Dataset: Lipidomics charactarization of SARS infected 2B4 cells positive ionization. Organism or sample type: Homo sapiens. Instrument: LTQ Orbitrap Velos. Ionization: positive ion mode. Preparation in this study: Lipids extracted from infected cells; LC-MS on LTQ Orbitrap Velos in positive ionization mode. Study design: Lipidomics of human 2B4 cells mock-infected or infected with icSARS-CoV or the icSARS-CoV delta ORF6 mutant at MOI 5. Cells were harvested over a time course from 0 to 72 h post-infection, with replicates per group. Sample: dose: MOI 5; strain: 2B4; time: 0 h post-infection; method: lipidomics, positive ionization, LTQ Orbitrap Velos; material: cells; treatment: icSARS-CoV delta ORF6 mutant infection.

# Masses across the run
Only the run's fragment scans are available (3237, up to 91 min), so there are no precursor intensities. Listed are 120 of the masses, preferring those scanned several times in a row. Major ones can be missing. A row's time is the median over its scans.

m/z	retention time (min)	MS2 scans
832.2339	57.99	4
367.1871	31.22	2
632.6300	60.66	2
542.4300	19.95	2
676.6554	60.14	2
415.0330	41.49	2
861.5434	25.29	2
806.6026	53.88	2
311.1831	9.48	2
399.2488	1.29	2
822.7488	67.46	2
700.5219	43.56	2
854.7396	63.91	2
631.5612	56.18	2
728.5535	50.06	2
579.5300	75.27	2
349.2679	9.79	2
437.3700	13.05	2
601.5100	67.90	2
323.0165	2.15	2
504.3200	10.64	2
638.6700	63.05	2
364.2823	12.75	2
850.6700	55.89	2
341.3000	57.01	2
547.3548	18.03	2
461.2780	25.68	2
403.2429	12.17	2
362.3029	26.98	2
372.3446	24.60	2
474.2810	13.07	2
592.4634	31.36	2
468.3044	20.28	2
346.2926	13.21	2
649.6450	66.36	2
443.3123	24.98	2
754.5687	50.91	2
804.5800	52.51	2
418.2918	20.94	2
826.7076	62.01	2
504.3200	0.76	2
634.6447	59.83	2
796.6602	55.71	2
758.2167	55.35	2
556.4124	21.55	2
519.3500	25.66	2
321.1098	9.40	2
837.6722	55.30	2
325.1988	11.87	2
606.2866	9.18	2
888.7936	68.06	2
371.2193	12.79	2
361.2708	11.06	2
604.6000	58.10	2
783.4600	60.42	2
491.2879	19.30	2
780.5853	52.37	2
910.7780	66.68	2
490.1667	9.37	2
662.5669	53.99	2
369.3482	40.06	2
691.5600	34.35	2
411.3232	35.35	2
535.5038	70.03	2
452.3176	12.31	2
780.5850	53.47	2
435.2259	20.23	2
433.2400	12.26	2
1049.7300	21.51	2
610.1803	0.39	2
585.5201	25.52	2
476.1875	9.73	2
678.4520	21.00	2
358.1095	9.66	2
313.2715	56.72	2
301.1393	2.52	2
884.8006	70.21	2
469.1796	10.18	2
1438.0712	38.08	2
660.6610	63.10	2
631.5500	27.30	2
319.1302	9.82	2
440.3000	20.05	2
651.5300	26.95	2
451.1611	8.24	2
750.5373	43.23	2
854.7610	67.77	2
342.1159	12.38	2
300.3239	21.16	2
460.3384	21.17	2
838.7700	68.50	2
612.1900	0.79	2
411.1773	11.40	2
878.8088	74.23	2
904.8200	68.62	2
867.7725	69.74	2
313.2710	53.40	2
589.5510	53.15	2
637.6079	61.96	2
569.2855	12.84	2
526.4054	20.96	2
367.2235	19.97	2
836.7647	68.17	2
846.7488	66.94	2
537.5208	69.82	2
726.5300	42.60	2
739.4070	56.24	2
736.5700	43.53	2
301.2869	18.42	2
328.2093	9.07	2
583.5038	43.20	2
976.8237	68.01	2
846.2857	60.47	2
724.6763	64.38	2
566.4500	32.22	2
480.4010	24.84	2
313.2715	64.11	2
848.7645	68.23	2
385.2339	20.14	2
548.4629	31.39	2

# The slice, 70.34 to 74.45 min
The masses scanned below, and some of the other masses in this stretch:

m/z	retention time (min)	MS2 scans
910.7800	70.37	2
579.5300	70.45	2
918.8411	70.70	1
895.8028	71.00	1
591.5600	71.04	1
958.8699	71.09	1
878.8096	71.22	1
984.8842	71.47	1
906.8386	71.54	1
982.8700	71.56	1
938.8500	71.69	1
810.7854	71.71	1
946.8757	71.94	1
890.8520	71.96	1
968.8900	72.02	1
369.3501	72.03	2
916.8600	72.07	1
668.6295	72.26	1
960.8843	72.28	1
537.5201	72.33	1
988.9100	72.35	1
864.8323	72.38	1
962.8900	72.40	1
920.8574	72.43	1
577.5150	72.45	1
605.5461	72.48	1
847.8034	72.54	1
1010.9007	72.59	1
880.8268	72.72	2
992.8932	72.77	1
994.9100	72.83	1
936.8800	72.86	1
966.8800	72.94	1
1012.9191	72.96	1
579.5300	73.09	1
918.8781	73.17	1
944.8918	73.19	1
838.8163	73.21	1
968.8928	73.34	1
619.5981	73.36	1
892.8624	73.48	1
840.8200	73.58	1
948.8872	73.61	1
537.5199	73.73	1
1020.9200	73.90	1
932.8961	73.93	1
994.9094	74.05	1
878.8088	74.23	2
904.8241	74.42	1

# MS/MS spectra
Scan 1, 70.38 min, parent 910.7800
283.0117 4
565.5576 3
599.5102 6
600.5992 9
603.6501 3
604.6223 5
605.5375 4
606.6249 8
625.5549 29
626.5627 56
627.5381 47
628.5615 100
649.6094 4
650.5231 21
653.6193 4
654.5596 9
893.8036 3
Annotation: Best ion formula, uncertain: C58H104NO6+. (p = 0.86). Class: Glycerolipids.
Peak formulas, by exact mass:
- 628.5615: C41H74NO3+
- 650.5231: C43H70O4+•
- 654.5596: C39H76NO6+

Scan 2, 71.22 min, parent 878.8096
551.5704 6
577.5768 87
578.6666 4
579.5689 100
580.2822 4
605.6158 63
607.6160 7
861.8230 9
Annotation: The ion is C55H108NO6+. (p = 0.98). Class: Glycerolipids.
Peak formulas, by exact mass:
- 551.5704: C37H75O2+
- 579.5689: C38H75O3+

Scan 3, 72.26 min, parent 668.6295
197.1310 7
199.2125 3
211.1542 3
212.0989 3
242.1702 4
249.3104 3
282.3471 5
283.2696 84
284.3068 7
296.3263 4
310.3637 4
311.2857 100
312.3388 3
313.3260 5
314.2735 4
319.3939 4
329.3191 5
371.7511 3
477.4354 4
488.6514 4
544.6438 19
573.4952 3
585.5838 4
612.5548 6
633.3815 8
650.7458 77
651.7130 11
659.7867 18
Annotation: Best ion formula, uncertain: C45H82NO2+. This scan alone may not settle the call. Some main peaks are unassigned, so the spectrum may be mixed.

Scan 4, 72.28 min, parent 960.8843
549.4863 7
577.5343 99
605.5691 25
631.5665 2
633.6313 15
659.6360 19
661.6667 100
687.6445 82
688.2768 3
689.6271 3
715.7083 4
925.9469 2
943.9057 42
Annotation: Best ion formula, uncertain: C61H118NO6+. This scan alone may not settle the call. (p = 0.81).
Peak formulas, by exact mass:
- 549.4863: C35H65O4+
- 687.6445: C42H87O6+

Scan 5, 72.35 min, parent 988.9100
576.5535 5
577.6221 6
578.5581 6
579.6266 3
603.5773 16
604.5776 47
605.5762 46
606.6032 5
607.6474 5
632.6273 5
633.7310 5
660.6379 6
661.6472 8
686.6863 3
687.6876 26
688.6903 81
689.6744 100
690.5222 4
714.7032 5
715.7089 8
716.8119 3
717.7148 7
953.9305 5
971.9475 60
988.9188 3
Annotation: Best ion formula, uncertain: C63H120NO6+. (p = 0.89) Class: Glycerolipids. What was isolated is the M+2 isotope of that ion.

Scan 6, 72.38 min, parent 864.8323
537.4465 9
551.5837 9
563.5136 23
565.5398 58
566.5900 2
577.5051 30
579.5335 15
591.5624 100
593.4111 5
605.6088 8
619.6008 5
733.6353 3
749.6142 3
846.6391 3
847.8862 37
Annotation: The ion is C55H110NO5+.

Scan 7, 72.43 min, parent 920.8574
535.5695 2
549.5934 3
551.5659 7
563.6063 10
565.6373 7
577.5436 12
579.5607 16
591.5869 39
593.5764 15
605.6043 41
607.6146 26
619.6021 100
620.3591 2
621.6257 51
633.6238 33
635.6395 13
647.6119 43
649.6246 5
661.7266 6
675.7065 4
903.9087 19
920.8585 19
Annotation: Best ion formula, uncertain: C58H114NO6+.

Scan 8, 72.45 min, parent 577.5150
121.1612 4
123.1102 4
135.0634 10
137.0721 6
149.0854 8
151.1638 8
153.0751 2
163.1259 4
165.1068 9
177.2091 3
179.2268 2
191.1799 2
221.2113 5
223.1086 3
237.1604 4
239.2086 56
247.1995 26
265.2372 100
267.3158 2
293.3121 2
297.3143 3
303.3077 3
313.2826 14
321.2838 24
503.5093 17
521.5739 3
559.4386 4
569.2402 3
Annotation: The ion is C37H69O4+. This scan alone may not settle the call.

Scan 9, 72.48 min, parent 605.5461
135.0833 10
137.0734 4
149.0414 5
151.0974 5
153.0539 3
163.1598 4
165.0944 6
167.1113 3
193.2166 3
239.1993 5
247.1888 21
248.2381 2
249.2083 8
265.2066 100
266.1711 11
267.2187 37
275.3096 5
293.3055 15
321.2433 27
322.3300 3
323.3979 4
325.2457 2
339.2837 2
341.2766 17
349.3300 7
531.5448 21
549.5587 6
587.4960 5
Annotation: Best ion formula, uncertain: C39H73O4+.

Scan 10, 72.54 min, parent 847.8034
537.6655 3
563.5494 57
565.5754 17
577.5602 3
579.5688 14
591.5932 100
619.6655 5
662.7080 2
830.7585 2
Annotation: Best ion formula, uncertain: C55H107O5+. This scan alone may not settle the call.

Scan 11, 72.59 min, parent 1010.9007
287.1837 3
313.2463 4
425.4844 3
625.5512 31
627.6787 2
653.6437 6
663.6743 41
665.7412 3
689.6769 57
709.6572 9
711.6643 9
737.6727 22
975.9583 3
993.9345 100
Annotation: Best ion formula, uncertain: C65H120NO6+. This scan alone may not settle the call. (p = 0.73).
Peak formulas, by exact mass:
- 625.5512: C42H73O3+
- 663.6743: C48H87+
- 689.6769: C46H89O3+
- 737.6727: C50H89O3+

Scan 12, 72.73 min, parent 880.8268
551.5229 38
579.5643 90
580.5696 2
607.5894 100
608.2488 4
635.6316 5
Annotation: Best ion formula, uncertain: C55H110NO6+.

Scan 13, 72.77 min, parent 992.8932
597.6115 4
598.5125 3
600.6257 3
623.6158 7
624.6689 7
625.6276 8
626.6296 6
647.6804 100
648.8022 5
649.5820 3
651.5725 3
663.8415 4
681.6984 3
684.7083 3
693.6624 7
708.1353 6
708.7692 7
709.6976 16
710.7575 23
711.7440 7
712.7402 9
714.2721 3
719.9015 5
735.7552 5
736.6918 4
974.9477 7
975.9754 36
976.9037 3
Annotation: Best ion formula, uncertain: C65H118NO5+. This scan alone may not settle the call.

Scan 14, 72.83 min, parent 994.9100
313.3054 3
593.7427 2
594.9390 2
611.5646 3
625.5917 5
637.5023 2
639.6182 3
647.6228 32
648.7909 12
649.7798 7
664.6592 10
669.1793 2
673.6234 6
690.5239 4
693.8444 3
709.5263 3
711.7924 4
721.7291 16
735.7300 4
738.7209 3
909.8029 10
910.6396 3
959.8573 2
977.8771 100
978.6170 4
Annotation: Best ion formula, uncertain: C65H120NO5+. This ion alone may not settle the call.

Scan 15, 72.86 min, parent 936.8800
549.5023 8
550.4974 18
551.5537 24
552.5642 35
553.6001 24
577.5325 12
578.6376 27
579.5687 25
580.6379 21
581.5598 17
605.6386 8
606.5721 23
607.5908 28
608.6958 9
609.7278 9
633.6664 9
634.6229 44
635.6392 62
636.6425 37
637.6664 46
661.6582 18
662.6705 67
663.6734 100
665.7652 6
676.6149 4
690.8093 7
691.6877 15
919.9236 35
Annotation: Best ion formula, uncertain: C59H116NO6+. What was isolated is the M+2 isotope of that ion.

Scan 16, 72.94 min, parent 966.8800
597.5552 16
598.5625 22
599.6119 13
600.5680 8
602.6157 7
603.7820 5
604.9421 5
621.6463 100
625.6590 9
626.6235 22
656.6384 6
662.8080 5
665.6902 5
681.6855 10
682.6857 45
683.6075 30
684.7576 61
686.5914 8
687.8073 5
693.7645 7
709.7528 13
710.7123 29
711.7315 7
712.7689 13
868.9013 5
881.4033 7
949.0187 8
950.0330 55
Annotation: Best ion formula, uncertain: C61H117NNaO5+. This ion alone may not settle the call.

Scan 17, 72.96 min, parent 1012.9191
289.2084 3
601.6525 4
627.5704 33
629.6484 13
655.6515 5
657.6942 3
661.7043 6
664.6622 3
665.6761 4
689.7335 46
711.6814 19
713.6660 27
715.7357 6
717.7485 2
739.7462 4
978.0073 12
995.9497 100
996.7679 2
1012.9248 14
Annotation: Best ion formula, uncertain: C65H122NO6+.

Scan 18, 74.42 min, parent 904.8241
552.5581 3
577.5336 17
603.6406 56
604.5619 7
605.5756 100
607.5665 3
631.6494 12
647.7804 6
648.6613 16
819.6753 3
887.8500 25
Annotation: Best ion formula, uncertain: C57H110NO6+. This scan alone may not settle the call.

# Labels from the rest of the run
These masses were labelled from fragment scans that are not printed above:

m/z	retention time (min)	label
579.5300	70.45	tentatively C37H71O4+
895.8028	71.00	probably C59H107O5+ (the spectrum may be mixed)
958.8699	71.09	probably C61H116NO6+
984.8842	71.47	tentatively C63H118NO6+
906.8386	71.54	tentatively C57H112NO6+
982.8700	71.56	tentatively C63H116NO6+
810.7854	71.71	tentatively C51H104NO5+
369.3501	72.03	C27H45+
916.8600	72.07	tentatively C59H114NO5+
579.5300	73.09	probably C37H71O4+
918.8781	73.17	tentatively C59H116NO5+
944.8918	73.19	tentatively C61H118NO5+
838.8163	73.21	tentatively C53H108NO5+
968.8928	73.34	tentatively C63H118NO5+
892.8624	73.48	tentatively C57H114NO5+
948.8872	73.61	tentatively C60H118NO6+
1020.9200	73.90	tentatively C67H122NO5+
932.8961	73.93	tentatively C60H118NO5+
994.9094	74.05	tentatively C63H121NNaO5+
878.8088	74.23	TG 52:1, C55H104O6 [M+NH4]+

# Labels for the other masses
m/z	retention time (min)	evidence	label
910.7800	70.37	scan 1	tentatively C58H104NO6+
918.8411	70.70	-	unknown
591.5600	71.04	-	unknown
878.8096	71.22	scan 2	C55H108NO6+
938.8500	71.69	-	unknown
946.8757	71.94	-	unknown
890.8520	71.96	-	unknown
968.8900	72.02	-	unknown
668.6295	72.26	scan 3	tentatively C45H82NO2+ (the spectrum may be mixed)
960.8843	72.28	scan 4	tentatively C61H118NO6+
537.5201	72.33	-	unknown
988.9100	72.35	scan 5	perhaps an isotope peak of C63H120NO6+
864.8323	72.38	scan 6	probably C55H110NO5+
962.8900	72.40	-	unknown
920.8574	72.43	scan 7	tentatively C58H114NO6+
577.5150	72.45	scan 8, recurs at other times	probably C37H69O4+ (perhaps background, or a peak's tail)
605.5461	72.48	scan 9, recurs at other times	tentatively C39H73O4+ (perhaps background, or a peak's tail)
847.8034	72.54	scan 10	tentatively C55H107O5+
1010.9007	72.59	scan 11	tentatively C65H120NO6+
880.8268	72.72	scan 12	tentatively C55H110NO6+
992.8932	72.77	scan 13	tentatively C65H118NO5+
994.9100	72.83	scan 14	tentatively C65H120NO5+
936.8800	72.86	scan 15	perhaps an isotope peak of C59H116NO6+
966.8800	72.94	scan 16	tentatively C61H117NNaO5+
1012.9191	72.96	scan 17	tentatively C65H122NO6+
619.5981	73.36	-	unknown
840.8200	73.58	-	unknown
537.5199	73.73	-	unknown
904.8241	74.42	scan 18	tentatively C57H110NO6+